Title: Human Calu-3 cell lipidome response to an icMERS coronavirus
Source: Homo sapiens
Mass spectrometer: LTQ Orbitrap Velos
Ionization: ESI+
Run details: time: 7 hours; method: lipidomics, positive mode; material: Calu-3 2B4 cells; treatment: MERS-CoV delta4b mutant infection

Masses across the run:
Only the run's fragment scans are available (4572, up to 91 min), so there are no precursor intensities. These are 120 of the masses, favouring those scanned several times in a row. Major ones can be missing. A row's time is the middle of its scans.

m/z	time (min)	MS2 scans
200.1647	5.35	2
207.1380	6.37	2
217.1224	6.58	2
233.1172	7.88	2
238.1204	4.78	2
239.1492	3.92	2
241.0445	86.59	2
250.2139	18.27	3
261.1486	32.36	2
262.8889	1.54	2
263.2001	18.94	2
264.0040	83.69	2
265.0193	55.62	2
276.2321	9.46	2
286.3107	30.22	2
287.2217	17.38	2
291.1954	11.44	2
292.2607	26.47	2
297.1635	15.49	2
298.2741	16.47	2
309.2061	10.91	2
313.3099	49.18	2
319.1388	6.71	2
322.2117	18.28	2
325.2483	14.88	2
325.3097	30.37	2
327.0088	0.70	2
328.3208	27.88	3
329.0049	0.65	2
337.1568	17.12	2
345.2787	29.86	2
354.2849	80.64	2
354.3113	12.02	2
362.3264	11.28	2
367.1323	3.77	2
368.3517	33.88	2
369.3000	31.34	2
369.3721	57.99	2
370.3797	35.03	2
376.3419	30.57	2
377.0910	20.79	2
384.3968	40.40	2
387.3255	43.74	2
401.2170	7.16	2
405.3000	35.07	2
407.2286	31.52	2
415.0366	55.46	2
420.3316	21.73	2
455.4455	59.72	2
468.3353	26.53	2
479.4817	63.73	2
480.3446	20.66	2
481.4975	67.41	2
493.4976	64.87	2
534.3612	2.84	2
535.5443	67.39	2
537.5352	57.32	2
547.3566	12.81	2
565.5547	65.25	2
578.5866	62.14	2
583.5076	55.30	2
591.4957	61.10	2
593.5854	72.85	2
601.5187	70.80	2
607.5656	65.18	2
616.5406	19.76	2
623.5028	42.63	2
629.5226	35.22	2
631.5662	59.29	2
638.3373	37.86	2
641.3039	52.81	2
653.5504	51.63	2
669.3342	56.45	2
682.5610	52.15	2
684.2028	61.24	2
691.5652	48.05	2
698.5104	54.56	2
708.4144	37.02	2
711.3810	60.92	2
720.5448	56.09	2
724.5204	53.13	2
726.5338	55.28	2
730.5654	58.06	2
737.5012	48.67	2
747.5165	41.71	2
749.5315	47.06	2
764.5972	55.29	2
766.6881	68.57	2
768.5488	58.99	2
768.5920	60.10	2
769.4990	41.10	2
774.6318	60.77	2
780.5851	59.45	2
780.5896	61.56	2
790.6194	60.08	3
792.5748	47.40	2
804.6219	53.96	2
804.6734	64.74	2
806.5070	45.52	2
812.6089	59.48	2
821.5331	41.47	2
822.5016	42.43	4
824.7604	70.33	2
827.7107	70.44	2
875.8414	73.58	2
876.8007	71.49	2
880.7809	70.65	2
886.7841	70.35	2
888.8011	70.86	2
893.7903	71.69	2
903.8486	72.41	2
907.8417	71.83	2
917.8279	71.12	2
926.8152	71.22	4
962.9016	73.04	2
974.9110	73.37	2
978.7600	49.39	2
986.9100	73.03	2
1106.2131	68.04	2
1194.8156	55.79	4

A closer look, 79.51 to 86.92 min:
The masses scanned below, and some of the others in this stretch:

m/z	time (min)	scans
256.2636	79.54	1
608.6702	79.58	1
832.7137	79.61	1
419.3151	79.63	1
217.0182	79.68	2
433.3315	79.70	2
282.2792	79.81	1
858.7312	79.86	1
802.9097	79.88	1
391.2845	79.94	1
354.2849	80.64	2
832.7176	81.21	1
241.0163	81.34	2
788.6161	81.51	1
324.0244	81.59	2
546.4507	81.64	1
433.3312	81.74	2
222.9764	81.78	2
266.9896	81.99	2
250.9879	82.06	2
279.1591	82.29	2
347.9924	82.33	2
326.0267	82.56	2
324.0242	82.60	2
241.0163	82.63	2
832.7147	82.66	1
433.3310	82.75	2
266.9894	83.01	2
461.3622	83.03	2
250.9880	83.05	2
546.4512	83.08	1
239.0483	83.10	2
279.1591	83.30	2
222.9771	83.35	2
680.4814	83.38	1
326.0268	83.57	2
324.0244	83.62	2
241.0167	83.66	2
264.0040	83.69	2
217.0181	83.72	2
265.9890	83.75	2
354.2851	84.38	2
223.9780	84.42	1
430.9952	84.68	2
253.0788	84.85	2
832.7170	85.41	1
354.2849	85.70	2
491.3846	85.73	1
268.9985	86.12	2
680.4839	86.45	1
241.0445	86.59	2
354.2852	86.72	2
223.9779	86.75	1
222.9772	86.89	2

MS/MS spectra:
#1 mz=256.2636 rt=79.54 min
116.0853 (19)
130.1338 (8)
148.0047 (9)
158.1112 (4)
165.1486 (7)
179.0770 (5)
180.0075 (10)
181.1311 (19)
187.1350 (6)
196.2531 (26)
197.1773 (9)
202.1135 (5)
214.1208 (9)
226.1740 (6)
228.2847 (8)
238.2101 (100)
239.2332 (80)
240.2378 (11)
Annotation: Tentative composition C16H34NO+. A better scan would help confirm this. Much of the strong signal is not assigned to this ion.

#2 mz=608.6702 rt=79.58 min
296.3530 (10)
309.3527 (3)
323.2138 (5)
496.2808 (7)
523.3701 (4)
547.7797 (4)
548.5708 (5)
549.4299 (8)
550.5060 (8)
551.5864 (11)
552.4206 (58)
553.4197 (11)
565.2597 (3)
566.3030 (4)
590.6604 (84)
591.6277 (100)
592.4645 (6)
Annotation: Tentative composition C41H86NO+.

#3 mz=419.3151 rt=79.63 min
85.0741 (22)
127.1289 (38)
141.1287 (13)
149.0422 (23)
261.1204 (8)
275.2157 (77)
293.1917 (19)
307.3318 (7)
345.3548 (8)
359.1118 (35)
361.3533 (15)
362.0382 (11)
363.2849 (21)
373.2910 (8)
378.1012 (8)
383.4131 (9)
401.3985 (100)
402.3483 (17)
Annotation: Tentative composition C26H43O4+. Much of the strong signal is not assigned to this ion.

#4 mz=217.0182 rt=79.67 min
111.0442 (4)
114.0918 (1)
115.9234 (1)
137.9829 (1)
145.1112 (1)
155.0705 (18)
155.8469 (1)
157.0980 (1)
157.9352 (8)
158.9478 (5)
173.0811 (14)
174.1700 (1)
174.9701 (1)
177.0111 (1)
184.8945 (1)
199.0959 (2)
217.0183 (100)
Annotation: Low-mass fragments fit 111.0442 C6H7O2+. Formula: undetermined. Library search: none.

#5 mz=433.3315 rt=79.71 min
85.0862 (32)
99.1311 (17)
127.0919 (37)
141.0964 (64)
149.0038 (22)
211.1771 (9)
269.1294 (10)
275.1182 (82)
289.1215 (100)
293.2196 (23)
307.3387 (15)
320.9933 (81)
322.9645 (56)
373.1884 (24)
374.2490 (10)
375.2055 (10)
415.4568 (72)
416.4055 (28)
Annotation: Tentative composition C27H45O4+. A better scan would help confirm this. Much of the strong signal is not assigned to this ion.

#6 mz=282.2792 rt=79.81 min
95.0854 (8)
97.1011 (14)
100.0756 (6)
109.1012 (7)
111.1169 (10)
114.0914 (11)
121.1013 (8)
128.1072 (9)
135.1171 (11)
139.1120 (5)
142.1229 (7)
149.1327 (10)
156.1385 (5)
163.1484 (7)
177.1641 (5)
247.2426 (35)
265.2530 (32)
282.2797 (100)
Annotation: A weak lead: FA 18:1 amide, C18H35NO, [M+H]+.
Assigned peaks: 95.0854: C7H11+ | 97.1011: C7H13+ | 100.0756: C5H10NO+ | 109.1012: C8H13+ | 111.1169: C8H15+ | 114.0914: C6H12NO+ | 121.1013: C9H13+ | 128.1072: C7H14NO+ | 135.1171: C10H15+ | 139.1120: C9H15O+ | 142.1229: C8H16NO+ | 149.1327: C11H17+ | 156.1385: C9H18NO+ | 247.2426: C18H31+ | 265.2530: C18H33O+ | 282.2797: C18H36NO+ (precursor)

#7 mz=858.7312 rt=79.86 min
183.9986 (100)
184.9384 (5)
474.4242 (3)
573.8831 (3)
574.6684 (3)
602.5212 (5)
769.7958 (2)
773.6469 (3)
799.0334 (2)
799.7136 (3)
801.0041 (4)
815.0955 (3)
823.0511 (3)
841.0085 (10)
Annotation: Tentative composition C50H101NO7P+. Another ion of the same compound would help confirm this.

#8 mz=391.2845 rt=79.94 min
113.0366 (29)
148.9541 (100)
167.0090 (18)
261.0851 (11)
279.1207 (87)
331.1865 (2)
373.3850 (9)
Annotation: Tentative composition C24H39O4+. A better scan would help confirm this. Much of the strong signal is not assigned to this ion.

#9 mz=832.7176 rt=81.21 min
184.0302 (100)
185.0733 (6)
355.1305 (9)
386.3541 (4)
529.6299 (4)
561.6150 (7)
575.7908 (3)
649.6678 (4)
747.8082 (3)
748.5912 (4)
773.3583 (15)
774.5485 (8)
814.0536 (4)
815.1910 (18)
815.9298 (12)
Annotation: Tentative composition C48H99NO7P+. A better scan would help confirm this.

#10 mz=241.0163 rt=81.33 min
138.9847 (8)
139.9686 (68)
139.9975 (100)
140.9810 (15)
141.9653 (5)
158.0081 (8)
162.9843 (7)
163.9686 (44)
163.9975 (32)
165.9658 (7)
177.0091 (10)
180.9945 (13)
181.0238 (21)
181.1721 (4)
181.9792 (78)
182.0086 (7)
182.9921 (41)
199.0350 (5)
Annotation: Reads as calcium adduct ion (CaC4H13N2O5S+).

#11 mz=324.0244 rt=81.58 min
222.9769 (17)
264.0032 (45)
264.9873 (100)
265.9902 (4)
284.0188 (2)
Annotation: Precursor loses C2H4O2 to 264.0032. Ranked ion formulas (unconfirmed): C11H12NNaO7P+, score 0.30. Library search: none.

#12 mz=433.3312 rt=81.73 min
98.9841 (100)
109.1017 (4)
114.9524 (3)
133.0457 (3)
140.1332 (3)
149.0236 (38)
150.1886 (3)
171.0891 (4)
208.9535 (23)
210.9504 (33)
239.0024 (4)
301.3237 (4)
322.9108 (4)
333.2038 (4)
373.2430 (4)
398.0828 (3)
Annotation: Tentative composition C27H45O4+. A better scan would help confirm this. Much of the strong signal is not assigned to this ion.

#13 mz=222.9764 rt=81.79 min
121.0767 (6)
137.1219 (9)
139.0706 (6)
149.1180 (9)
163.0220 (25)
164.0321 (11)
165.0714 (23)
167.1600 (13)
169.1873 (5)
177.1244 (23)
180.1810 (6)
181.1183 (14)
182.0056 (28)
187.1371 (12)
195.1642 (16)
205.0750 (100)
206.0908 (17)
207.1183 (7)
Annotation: Formula: undetermined. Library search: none.

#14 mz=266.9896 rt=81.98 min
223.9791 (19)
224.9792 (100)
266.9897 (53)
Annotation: Reads as inorganic or metal-containing ion.

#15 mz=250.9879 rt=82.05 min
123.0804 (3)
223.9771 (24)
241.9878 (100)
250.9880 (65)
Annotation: Reads as inorganic or metal-containing ion.

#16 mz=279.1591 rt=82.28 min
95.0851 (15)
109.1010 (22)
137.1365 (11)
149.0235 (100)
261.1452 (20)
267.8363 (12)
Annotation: Ion C16H23O4+, likely [M+H]+ of C16H22O4; structure open. Likely class: Benzene and substituted derivatives.
Assigned peaks: 95.0851: C7H11+ | 109.1010: C8H13+ | 149.0235: C8H5O3+

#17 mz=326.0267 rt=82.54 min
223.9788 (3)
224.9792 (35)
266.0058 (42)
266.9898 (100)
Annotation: Precursor loses C2H4O2 to 266.0058. Ranked ion formulas (unconfirmed): C9H13NO10P+, score 0.40; C14H7F3NO5+, score 0.30; C12H12N3O4S2+, score 0.29. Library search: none.

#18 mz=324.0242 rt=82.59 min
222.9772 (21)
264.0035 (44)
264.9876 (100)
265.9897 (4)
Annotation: Precursor loses C2H4O2 to 264.0035. Ranked ion formulas (unconfirmed): C6H16NO10P2+, score 0.13. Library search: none.

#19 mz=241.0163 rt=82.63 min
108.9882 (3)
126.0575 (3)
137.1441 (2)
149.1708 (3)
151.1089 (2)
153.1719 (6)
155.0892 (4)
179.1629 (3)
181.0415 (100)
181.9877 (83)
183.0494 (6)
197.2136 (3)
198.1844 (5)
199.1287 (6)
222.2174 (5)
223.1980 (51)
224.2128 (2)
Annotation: Reads as inorganic or metal-containing ion. A better scan would help confirm this.

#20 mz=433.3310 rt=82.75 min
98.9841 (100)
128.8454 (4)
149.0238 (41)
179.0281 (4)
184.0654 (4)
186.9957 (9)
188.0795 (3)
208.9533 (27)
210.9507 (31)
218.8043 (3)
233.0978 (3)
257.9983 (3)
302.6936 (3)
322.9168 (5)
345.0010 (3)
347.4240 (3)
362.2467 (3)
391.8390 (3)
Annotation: Tentative composition C27H45O4+. A better scan would help confirm this. Much of the strong signal is not assigned to this ion.

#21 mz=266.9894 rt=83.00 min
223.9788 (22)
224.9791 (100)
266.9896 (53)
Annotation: Reads as inorganic or metal-containing ion.

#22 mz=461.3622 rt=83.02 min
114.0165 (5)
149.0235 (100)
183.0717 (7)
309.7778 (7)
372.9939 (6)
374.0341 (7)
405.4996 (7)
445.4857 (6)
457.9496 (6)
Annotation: Tentative composition C29H49O4+. Likely class: Benzene and substituted derivatives.
Assigned peaks: 149.0235: C8H5O3+
Candidates for C29H48O4 [M+H]+, with the chance of each: 1-O-decyl 2-O-undecyl benzene-1,2-dicarboxylate, CCCCCCCCCCCOC(=O)c1ccccc1C(=O)OCCCCCCCCCC, p=0.17 | 1-O-decyl 2-O-(9-methyldecyl) benzene-1,2-dicarboxylate, CCCCCCCCCCOC(=O)c1ccccc1C(=O)OCCCCCCCCC(C)C, p=0.06 | 1-O-hexadecyl 2-O-(3-methylbutyl) benzene-1,2-dicarboxylate, CCCCCCCCCCCCCCCCOC(=O)c1ccccc1C(=O)OCCC(C)C, p=0.04 | 2-O-(8-methylnonyl) 1-O-undecyl benzene-1,2-dicarboxylate, CCCCCCCCCCCOC(=O)c1ccccc1C(=O)OCCCCCCCC(C)C, p=0.04 | 2-O-hexan-3-yl 1-O-pentadecyl benzene-1,2-dicarboxylate, CCCCCCCCCCCCCCCOC(=O)c1ccccc1C(=O)OC(CC)CCC, p=0.03 | other, p=0.66

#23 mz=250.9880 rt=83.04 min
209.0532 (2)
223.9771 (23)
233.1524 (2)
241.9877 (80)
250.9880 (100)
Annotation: Reads as inorganic or metal-containing ion.

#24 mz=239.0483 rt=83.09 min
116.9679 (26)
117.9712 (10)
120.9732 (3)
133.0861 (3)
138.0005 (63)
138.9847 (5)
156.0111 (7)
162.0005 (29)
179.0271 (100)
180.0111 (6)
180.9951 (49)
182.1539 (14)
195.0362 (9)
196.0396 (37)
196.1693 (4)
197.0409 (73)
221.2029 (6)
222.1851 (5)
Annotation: Reads as inorganic or metal-containing ion. A better scan would help confirm this.

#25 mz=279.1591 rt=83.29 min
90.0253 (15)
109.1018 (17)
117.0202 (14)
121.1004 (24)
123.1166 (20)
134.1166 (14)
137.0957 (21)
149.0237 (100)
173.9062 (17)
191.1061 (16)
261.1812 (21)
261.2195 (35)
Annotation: Ion C16H23O4+, likely [M+H]+ of C16H22O4; structure open. Likely class: Benzene and substituted derivatives.
Assigned peaks: 109.1018: C8H13+ | 121.1004: C9H13+ | 123.1166: C9H15+ | 137.0957: C9H13O+ | 149.0237: C8H5O3+ | 191.1061: C12H15O2+
Candidates for C16H22O4 [M+H]+, with the chance of each: Dibutyl phthalate, CCCCOC(=O)c1ccccc1C(=O)OCCCC, p=0.13 | Diisobutyl phthalate, CC(C)COC(=O)c1ccccc1C(=O)OCC(C)C, p=0.05 | other, p=0.82

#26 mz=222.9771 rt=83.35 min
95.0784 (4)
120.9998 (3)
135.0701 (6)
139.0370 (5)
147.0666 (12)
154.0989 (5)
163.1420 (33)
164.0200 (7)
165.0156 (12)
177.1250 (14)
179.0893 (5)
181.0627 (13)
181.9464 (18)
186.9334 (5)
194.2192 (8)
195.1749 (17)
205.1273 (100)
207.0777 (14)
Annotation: Reads as inorganic or metal-containing ion. A better scan would help confirm this.

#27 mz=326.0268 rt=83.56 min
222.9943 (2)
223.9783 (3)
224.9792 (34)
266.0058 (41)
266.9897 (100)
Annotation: Precursor loses C2H4O2 to 266.0058. Ranked ion formulas (unconfirmed): C14H7F3NO5+, score 0.33. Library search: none.

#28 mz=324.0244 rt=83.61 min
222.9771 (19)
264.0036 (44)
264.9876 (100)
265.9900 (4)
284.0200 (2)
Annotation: Precursor loses C2H4O2 to 264.0036. Ranked ion formulas (unconfirmed): C8H16KNO8P+, score 0.56. The first would be C8H16NO8P as [M+K]+. Assuming C8H16KNO8P+: fragments: 264.9876 C6H11KO7P+, 264.0036 C6H12KNO6P+, 222.9771 C4H9KO6P+. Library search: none.

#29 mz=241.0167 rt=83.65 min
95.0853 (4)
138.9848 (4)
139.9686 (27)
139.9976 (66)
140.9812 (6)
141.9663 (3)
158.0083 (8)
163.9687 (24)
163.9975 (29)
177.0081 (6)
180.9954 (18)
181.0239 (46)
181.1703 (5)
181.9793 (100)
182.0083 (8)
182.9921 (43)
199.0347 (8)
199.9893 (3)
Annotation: Reads as calcium adduct ion (CaC4H13N2O5S+).

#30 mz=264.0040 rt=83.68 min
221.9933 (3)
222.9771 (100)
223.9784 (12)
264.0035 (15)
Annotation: Reads as inorganic or metal-containing ion.

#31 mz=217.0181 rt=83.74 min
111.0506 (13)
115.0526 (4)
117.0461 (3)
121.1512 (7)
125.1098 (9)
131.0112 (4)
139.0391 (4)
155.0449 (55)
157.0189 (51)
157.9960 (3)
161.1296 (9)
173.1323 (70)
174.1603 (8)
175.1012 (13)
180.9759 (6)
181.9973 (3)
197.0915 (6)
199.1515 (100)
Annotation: Formula: undetermined. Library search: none.

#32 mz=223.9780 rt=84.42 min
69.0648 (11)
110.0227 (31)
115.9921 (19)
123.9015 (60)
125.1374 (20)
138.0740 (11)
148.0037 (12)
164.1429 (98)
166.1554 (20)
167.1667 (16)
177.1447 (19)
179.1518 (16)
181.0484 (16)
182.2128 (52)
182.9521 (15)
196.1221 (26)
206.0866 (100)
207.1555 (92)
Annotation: Formula: undetermined. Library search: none.

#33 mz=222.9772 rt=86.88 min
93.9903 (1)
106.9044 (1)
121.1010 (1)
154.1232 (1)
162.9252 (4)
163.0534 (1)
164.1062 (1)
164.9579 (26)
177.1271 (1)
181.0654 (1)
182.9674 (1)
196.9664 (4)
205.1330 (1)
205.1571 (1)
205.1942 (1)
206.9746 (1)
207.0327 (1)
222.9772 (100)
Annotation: Reads as inorganic or metal-containing ion.

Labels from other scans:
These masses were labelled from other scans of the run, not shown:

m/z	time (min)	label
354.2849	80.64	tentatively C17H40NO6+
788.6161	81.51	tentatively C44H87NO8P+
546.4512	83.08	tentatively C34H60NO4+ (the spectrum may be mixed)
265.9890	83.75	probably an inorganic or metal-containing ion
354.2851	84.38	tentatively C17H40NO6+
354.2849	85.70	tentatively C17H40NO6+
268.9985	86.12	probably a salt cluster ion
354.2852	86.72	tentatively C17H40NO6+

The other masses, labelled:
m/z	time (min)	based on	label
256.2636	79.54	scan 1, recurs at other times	tentatively C16H34NO+ (the spectrum may be mixed) (perhaps background, or a peak's tail)
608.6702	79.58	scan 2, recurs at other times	tentatively C41H86NO+ (perhaps background, or a peak's tail)
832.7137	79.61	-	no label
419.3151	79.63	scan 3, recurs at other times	tentatively C26H43O4+ (the spectrum may be mixed) (perhaps background, or a peak's tail)
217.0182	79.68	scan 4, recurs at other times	no label (perhaps background, or a peak's tail)
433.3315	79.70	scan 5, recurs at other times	tentatively C27H45O4+ (the spectrum may be mixed) (perhaps background, or a peak's tail)
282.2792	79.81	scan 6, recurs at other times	tentatively FA 18:1 amide, C18H35NO [M+H]+, usually a lab contaminant (perhaps background, or a peak's tail)
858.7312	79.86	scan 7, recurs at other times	tentatively C50H101NO7P+ (perhaps background, or a peak's tail)
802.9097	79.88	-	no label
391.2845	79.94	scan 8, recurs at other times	tentatively C24H39O4+ (the spectrum may be mixed) (perhaps background, or a peak's tail)
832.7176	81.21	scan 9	tentatively C48H99NO7P+
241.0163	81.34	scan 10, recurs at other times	probably a calcium adduct ion (perhaps background, or a peak's tail)
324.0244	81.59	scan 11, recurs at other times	no label (perhaps background, or a peak's tail)
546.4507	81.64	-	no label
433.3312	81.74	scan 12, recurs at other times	tentatively C27H45O4+ (the spectrum may be mixed) (perhaps background, or a peak's tail)
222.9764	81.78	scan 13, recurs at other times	no label (perhaps background, or a peak's tail)
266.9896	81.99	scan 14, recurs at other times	probably an inorganic or metal-containing ion (perhaps background, or a peak's tail)
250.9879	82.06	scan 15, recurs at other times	probably an inorganic or metal-containing ion (perhaps background, or a peak's tail)
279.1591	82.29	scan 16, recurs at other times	probably C16H22O4 [M+H]+ (perhaps background, or a peak's tail)
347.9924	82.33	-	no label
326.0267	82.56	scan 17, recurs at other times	no label (perhaps background, or a peak's tail)
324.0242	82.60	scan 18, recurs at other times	no label (perhaps background, or a peak's tail)
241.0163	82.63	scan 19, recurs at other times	probably an inorganic or metal-containing ion (perhaps background, or a peak's tail)
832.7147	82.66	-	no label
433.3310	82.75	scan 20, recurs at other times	tentatively C27H45O4+ (the spectrum may be mixed) (perhaps background, or a peak's tail)
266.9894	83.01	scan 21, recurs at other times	probably an inorganic or metal-containing ion (perhaps background, or a peak's tail)
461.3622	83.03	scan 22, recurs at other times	tentatively C29H49O4+ (perhaps background, or a peak's tail)
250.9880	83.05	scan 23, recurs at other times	probably an inorganic or metal-containing ion (perhaps background, or a peak's tail)
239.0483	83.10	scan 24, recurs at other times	probably an inorganic or metal-containing ion (perhaps background, or a peak's tail)
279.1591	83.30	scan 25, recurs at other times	probably C16H22O4 [M+H]+ (perhaps background, or a peak's tail)
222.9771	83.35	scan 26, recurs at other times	probably an inorganic or metal-containing ion (perhaps background, or a peak's tail)
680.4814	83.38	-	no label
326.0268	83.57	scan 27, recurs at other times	no label (perhaps background, or a peak's tail)
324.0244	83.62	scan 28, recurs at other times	no label (perhaps background, or a peak's tail)
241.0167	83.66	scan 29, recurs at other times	probably a calcium adduct ion (perhaps background, or a peak's tail)
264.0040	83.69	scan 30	probably an inorganic or metal-containing ion
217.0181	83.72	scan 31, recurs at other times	no label (perhaps background, or a peak's tail)
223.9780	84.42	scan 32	no label
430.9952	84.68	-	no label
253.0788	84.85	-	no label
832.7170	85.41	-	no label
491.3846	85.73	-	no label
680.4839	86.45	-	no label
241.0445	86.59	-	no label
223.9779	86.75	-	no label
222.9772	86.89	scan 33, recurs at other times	probably an inorganic or metal-containing ion (perhaps background, or a peak's tail)